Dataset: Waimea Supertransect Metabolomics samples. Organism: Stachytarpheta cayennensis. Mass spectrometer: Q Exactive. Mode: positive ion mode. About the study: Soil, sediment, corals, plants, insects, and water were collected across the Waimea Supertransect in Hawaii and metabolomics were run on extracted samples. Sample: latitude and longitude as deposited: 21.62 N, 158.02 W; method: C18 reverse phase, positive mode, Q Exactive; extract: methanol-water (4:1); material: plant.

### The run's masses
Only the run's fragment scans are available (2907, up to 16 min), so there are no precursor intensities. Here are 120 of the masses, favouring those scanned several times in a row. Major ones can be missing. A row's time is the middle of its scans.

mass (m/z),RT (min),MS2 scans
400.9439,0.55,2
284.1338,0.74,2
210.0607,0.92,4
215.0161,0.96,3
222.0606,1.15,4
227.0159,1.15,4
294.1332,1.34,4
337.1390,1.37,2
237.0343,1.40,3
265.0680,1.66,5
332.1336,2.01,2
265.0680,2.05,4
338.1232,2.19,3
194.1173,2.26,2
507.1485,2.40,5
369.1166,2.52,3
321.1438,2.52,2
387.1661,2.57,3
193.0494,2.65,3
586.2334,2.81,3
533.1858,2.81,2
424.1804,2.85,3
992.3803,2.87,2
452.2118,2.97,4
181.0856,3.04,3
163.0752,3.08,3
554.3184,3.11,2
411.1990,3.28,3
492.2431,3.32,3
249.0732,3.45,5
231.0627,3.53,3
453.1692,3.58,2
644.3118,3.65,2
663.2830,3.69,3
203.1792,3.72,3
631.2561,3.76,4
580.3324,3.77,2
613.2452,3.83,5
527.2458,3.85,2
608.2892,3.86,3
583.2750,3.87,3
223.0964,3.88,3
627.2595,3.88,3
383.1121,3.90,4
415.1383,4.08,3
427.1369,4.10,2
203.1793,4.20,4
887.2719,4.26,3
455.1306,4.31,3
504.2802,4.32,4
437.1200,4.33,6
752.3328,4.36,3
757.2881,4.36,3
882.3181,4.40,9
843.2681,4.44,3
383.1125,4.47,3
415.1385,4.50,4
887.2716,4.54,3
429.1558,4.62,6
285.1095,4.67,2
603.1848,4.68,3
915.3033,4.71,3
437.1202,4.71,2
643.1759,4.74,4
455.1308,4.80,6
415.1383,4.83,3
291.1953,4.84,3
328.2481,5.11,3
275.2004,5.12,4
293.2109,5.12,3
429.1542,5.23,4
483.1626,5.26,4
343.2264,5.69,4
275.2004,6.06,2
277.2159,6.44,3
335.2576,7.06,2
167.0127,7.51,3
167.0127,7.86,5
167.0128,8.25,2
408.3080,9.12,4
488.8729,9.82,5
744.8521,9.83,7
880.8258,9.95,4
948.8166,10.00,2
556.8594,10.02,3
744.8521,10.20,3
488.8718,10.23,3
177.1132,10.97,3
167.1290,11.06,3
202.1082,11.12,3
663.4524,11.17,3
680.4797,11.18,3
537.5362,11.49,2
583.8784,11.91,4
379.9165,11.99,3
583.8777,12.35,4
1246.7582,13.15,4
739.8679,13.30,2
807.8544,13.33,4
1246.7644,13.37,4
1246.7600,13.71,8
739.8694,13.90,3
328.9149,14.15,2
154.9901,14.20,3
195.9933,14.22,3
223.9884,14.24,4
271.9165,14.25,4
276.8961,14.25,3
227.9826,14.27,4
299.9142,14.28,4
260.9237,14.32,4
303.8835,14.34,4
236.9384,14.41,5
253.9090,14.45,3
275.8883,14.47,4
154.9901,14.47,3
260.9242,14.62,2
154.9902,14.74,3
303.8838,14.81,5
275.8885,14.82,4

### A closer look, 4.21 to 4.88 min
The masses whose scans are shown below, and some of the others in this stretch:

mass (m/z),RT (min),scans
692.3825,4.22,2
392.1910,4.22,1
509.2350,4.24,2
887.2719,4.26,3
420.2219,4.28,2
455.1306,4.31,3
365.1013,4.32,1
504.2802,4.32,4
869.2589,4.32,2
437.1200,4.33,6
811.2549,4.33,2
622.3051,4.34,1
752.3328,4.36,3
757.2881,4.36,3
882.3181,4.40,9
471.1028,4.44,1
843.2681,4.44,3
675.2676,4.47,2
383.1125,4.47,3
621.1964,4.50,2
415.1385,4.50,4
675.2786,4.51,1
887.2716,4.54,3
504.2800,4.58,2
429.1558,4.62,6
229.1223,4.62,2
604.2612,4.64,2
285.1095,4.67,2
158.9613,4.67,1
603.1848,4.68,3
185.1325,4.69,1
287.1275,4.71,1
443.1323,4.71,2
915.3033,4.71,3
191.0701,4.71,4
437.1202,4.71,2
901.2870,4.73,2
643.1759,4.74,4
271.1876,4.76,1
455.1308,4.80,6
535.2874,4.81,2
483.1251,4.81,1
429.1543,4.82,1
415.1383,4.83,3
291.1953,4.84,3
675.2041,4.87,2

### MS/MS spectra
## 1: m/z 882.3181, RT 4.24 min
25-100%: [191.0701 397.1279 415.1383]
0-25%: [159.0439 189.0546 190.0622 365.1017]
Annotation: Tentative composition C44H52NO18+. Another ion of the same compound would help confirm this.
Assigned peaks:
m/z 415.1383 C22H23O8+
m/z 397.1279 C22H21O7+
m/z 365.1017 C21H17O6+
m/z 191.0701 C11H11O3+
m/z 189.0546 C11H9O3+
m/z 159.0439 C10H7O2+

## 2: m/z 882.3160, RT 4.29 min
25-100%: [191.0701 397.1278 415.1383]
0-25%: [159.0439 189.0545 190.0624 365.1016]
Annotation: Tentative composition C44H52NO18+. Another ion of the same compound would help confirm this.
Assigned peaks:
m/z 415.1383 C22H23O8+
m/z 397.1278 C22H21O7+
m/z 365.1016 C21H17O6+
m/z 191.0701 C11H11O3+
m/z 189.0545 C11H9O3+
m/z 159.0439 C10H7O2+

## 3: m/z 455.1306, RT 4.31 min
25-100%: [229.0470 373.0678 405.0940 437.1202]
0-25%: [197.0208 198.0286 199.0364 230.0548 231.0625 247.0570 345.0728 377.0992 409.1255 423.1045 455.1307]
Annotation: Tentative composition C22H24NaO9+.
Assigned peaks:
m/z 455.1307 precursor
m/z 437.1202 C22H22NaO8+
m/z 423.1045 C21H20NaO8+
m/z 409.1255 C21H22NaO7+
m/z 377.0992 C20H18NaO6+
m/z 231.0625 C11H12NaO4+
m/z 229.0470 C11H10NaO4+
m/z 199.0364 C10H8NaO3+
m/z 198.0286 C10H7NaO3+•
m/z 197.0208 C10H6NaO3+

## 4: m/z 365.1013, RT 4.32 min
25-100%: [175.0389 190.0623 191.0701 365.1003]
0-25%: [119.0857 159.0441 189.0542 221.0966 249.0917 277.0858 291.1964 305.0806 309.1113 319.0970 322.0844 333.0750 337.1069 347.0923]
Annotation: Ion formula C21H17O6+; adduct and structure open. Another ion of the same compound would help confirm this.
Assigned peaks:
m/z 365.1003 precursor
m/z 337.1069 C20H17O5+
m/z 319.0970 C20H15O4+
m/z 305.0806 C19H13O4+
m/z 277.0858 C18H13O3+
m/z 249.0917 C17H13O2+
m/z 221.0966 C16H13O+
m/z 191.0701 C11H11O3+
m/z 190.0623 C11H10O3+•
m/z 189.0542 C11H9O3+
m/z 175.0389 C10H7O3+
m/z 159.0441 C10H7O2+

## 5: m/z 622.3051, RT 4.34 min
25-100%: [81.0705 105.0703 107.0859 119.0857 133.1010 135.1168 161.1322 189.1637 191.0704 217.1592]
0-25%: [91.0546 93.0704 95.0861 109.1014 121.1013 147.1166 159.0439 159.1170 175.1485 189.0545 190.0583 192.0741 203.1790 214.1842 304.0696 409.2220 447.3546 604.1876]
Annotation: Tentative composition C28H48NO14+.
Assigned peaks:
m/z 409.2220 C22H33O7+
m/z 217.1592 C15H21O+
m/z 203.1790 C15H23+
m/z 191.0704 C11H11O3+
m/z 189.1637 C14H21+
m/z 189.0545 C11H9O3+
m/z 175.1485 C13H19+
m/z 161.1322 C12H17+
m/z 159.1170 C12H15+
m/z 159.0439 C10H7O2+
m/z 147.1166 C11H15+
m/z 135.1168 C10H15+
m/z 133.1010 C10H13+
m/z 121.1013 C9H13+
m/z 119.0857 C9H11+
m/z 109.1014 C8H13+
m/z 107.0859 C8H11+
m/z 105.0703 C8H9+
m/z 95.0861 C7H11+
m/z 93.0704 C7H9+
m/z 91.0546 C7H7+
m/z 81.0705 C6H9+

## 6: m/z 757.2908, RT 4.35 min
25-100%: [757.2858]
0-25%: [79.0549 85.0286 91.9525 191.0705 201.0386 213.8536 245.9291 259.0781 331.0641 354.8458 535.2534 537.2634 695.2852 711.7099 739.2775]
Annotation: Fragments with one fitting formula: 85.0286 C4H5O2+, 79.0549 C6H7+. No confident formula. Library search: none.

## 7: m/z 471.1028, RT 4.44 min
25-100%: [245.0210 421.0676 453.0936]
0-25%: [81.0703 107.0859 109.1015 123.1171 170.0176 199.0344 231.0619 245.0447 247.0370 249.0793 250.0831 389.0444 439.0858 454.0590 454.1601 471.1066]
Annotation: Neutral losses: H2O to 453.0936. Tentative formulas, best first: C14H25N4O10P2+, score 0.51. Top candidate: [M+H]+ of C14H24N4O10P2. If C14H25N4O10P2+: assigned ions: 453.0936 C14H23N4O9P2+, 421.0676 C13H19N4O8P2+, 250.0831 C11H12N3O4+, 231.0619 C8H11N2O6+, 199.0344 C7H7N2O5+, 123.1171 C9H15+, 109.1015 C8H13+, 107.0859 C8H11+, 81.0703 C6H9+. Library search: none.

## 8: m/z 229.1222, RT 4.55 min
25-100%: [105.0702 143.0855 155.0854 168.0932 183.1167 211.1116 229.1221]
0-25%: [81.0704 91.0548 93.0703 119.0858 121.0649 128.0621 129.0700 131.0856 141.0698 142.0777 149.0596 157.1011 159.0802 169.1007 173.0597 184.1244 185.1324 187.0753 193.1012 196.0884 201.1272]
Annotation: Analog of Dehydrocostus lactone (C=C1C(=O)OC2C1CCC(=C)C1CCC(=C)C12); mass difference -2.0157, -H2. 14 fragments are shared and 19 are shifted. So [M+H]+ of C15H16O2. Probably two fewer hydrogens (one more ring or double bond); the site is not known. The link is tentative.
Assigned peaks:
m/z 229.1221 precursor
m/z 211.1116 C15H15O+
m/z 201.1272 C14H17O+
m/z 193.1012 C15H13+
m/z 187.0753 C12H11O2+
m/z 185.1324 C14H17+
m/z 183.1167 C14H15+
m/z 173.0597 C11H9O2+
m/z 169.1007 C13H13+
m/z 168.0932 C13H12+•
m/z 159.0802 C11H11O+
m/z 157.1011 C12H13+
m/z 155.0854 C12H11+
m/z 149.0596 C9H9O2+
m/z 143.0855 C11H11+
m/z 142.0777 C11H10+•
m/z 141.0698 C11H9+
m/z 131.0856 C10H11+
m/z 129.0700 C10H9+
m/z 128.0621 C10H8+•
m/z 119.0858 C9H11+
m/z 105.0702 C8H9+
m/z 93.0703 C7H9+
m/z 91.0548 C7H7+
m/z 81.0704 C6H9+

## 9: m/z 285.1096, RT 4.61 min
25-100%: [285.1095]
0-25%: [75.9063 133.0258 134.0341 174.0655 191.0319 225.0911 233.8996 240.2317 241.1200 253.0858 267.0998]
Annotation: Likely formula C15H18O4 ([M+Na]+, ion C15H18NaO4+).
Assigned peaks:
m/z 285.1095 precursor
m/z 267.0998 C15H16NaO3+
m/z 241.1200 C14H18NaO2+
m/z 225.0911 C15H13O2+
m/z 191.0319 C8H8NaO4+
m/z 174.0655 C9H11NaO2+•
m/z 133.0258 C6H6NaO2+

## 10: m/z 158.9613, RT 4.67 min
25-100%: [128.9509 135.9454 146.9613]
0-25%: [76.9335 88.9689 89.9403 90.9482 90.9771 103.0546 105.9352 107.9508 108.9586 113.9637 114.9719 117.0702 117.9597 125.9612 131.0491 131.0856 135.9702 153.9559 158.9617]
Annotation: Likely salt cluster ion.

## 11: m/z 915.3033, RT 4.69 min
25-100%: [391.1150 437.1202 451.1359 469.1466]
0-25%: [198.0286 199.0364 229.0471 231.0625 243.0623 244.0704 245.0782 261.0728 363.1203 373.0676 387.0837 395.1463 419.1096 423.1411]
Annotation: Ion formula C46H52NaO18+; adduct and structure open.
Assigned peaks:
m/z 469.1466 C23H26NaO9+
m/z 451.1359 C23H24NaO8+
m/z 437.1202 C22H22NaO8+
m/z 423.1411 C22H24NaO7+
m/z 419.1096 C22H20NaO7+
m/z 395.1463 C21H24NaO6+
m/z 391.1150 C21H20NaO6+
m/z 387.0837 C21H16NaO6+
m/z 363.1203 C20H20NaO5+
m/z 261.0728 C12H14NaO5+
m/z 245.0782 C12H14NaO4+
m/z 231.0625 C11H12NaO4+
m/z 229.0471 C11H10NaO4+
m/z 199.0364 C10H8NaO3+
m/z 198.0286 C10H7NaO3+•

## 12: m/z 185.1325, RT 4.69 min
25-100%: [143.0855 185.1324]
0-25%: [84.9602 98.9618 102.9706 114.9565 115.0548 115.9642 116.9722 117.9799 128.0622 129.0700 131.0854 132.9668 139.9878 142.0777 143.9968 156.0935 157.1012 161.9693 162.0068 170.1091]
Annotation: Ion formula C14H17+; adduct and structure open. May be an in-source fragment.
Assigned peaks:
m/z 185.1324 precursor
m/z 157.1012 C12H13+
m/z 143.0855 C11H11+
m/z 129.0700 C10H9+
m/z 128.0622 C10H8+•

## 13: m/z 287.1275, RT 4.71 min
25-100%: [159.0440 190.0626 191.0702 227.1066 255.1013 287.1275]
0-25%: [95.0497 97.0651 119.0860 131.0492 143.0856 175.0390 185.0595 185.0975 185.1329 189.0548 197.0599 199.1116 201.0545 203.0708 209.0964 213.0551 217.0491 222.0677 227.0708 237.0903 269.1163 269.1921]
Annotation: Ion formula C17H19O4+; adduct and structure open.
Assigned peaks:
m/z 287.1275 precursor
m/z 255.1013 C16H15O3+
m/z 227.1066 C15H15O2+
m/z 217.0491 C12H9O4+
m/z 213.0551 C13H9O3+
m/z 209.0964 C15H13O+
m/z 203.0708 C12H11O3+
m/z 199.1116 C14H15O+
m/z 197.0599 C13H9O2+
m/z 191.0702 C11H11O3+
m/z 190.0626 C11H10O3+•
m/z 185.0595 C12H9O2+
m/z 175.0390 C10H7O3+
m/z 159.0440 C10H7O2+
m/z 119.0860 C9H11+
m/z 95.0497 C6H7O+

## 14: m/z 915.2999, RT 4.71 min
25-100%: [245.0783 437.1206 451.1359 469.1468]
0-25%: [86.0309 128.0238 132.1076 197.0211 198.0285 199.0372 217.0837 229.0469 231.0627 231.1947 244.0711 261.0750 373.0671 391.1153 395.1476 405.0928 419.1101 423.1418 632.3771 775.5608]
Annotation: Ion formula C46H52NaO18+; adduct and structure open.
Assigned peaks:
m/z 469.1468 C23H26NaO9+
m/z 451.1359 C23H24NaO8+
m/z 437.1206 C22H22NaO8+
m/z 423.1418 C22H24NaO7+
m/z 419.1101 C22H20NaO7+
m/z 395.1476 C21H24NaO6+
m/z 391.1153 C21H20NaO6+
m/z 245.0783 C12H14NaO4+
m/z 231.0627 C11H12NaO4+
m/z 229.0469 C11H10NaO4+
m/z 217.0837 C11H14NaO3+
m/z 199.0372 C10H8NaO3+
m/z 198.0285 C10H7NaO3+•
m/z 197.0211 C10H6NaO3+

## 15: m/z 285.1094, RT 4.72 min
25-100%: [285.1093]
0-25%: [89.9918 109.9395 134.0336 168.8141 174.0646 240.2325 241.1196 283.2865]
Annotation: Likely formula C15H18O4 ([M+Na]+, ion C15H18NaO4+). This scan alone may not settle the call.
Assigned peaks:
m/z 285.1093 precursor
m/z 241.1196 C14H18NaO2+
m/z 174.0646 C9H11NaO2+•

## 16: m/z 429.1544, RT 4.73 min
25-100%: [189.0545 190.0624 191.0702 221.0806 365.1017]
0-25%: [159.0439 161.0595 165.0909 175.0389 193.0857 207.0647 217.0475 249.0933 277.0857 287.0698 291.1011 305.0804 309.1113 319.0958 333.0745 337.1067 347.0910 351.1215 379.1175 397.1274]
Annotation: Ion formula C23H25O8+; adduct and structure open.
Assigned peaks:
m/z 397.1274 C22H21O7+
m/z 379.1175 C22H19O6+
m/z 365.1017 C21H17O6+
m/z 347.0910 C21H15O5+
m/z 337.1067 C20H17O5+
m/z 277.0857 C18H13O3+
m/z 221.0806 C12H13O4+
m/z 207.0647 C11H11O4+
m/z 193.0857 C11H13O3+
m/z 191.0702 C11H11O3+
m/z 190.0624 C11H10O3+•
m/z 189.0545 C11H9O3+
m/z 175.0389 C10H7O3+
m/z 165.0909 C10H13O2+
m/z 161.0595 C10H9O2+
m/z 159.0439 C10H7O2+

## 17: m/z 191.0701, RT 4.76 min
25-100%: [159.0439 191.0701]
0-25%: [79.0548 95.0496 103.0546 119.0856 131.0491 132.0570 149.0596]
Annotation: Level 3: related to the [M+H-H2O]+ ion of Sinapyl alcohol, COc1cc(C=CCO)cc(OC)c1O, with -H2 (-2.0157 Da). (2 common, 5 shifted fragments) Ion formula C11H11O3+. The link is tentative.
Assigned peaks:
m/z 191.0701 precursor
m/z 159.0439 C10H7O2+
m/z 149.0596 C9H9O2+
m/z 131.0491 C9H7O+
m/z 119.0856 C9H11+
m/z 103.0546 C8H7+
m/z 95.0496 C6H7O+
m/z 79.0548 C6H7+

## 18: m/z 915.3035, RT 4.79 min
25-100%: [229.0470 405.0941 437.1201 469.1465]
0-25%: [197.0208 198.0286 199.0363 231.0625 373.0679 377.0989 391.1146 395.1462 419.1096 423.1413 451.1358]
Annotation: Tentative composition C46H52NaO18+.
Assigned peaks:
m/z 469.1465 C23H26NaO9+
m/z 451.1358 C23H24NaO8+
m/z 437.1201 C22H22NaO8+
m/z 419.1096 C22H20NaO7+
m/z 405.0941 C21H18NaO7+
m/z 391.1146 C21H20NaO6+
m/z 377.0989 C20H18NaO6+
m/z 373.0679 C20H14NaO6+
m/z 231.0625 C11H12NaO4+
m/z 229.0470 C11H10NaO4+
m/z 199.0363 C10H8NaO3+
m/z 198.0286 C10H7NaO3+•
m/z 197.0208 C10H6NaO3+

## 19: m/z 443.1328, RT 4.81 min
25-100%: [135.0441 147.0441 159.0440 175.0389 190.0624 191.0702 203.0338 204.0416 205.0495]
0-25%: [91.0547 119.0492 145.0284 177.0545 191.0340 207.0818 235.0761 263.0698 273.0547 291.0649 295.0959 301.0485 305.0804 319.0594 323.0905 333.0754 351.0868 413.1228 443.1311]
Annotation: Formula C23H22O9 ([M+H]+), rings plus double bonds: 13. No structure assigned.
Assigned peaks:
m/z 443.1311 precursor
m/z 413.1228 C22H21O8+
m/z 351.0868 C20H15O6+
m/z 333.0754 C20H13O5+
m/z 305.0804 C19H13O4+
m/z 295.0959 C18H15O4+
m/z 291.0649 C18H11O4+
m/z 263.0698 C17H11O3+
m/z 235.0761 C16H11O2+
m/z 207.0818 C15H11O+
m/z 205.0495 C11H9O4+
m/z 204.0416 C11H8O4+•
m/z 203.0338 C11H7O4+
m/z 191.0702 C11H11O3+
m/z 191.0340 C10H7O4+
m/z 190.0624 C11H10O3+•
m/z 177.0545 C10H9O3+
m/z 175.0389 C10H7O3+
m/z 159.0440 C10H7O2+
m/z 147.0441 C9H7O2+
m/z 145.0284 C9H5O2+
m/z 135.0441 C8H7O2+
m/z 119.0492 C8H7O+
m/z 91.0547 C7H7+

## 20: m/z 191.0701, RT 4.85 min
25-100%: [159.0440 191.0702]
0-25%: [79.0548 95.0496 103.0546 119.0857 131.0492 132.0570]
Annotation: Ion formula C11H11O3+; adduct and structure open.
Assigned peaks:
m/z 191.0702 precursor
m/z 159.0440 C10H7O2+
m/z 131.0492 C9H7O+
m/z 119.0857 C9H11+
m/z 103.0546 C8H7+
m/z 95.0496 C6H7O+

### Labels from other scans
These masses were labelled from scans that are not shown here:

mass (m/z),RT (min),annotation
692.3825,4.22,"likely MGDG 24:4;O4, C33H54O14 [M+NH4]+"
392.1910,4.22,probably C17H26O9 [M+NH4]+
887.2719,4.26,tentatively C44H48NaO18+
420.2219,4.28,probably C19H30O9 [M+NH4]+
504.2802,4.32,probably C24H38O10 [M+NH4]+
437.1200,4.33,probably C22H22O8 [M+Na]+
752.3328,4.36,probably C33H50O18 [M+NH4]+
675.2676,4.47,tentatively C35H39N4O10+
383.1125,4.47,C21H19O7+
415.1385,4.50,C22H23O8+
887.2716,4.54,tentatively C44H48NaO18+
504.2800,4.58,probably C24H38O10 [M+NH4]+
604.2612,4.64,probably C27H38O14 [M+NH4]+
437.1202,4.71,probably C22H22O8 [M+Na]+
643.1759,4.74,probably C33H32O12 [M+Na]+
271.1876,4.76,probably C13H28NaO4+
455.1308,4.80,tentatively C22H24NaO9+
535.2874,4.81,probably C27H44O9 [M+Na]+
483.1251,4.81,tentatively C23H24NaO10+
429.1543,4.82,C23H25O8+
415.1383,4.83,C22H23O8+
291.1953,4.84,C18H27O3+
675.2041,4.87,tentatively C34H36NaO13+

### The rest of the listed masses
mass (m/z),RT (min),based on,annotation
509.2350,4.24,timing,probably [M+Na]+ of the molecule that gives 504.2802 (C24H38O10)
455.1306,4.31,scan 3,tentatively C22H24NaO9+
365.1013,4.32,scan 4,probably C21H17O6+
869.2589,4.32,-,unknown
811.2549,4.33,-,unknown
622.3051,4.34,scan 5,tentatively C28H48NO14+
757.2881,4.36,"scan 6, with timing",probably [M+Na]+ of the molecule that gives 752.3328 (C33H50O18)
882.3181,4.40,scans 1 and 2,tentatively C44H52NO18+
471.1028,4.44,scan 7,unknown
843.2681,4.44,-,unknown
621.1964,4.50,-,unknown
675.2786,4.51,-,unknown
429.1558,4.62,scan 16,C23H25O8+
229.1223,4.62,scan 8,probably C15H16O2 [M+H]+
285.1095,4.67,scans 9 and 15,probably C15H18O4 [M+Na]+
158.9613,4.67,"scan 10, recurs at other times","probably a salt cluster ion (perhaps background, or a peak's tail)"
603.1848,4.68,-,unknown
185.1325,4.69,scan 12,probably C14H17+
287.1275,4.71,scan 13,C17H19O4+
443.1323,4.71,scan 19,probably C23H22O9 [M+H]+
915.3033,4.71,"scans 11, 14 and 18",C46H52NaO18+
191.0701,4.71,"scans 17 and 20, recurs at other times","C11H11O3+ (perhaps background, or a peak's tail)"
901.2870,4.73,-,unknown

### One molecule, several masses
- At 4.32 min, 2 masses probably come from one molecule, C24H38O10: 504.2802 [M+NH4]+ and 509.2350 [M+Na]+.
- At 4.36 min, 2 masses probably come from one molecule, C33H50O18: 752.3328 [M+NH4]+ and 757.2881 [M+Na]+.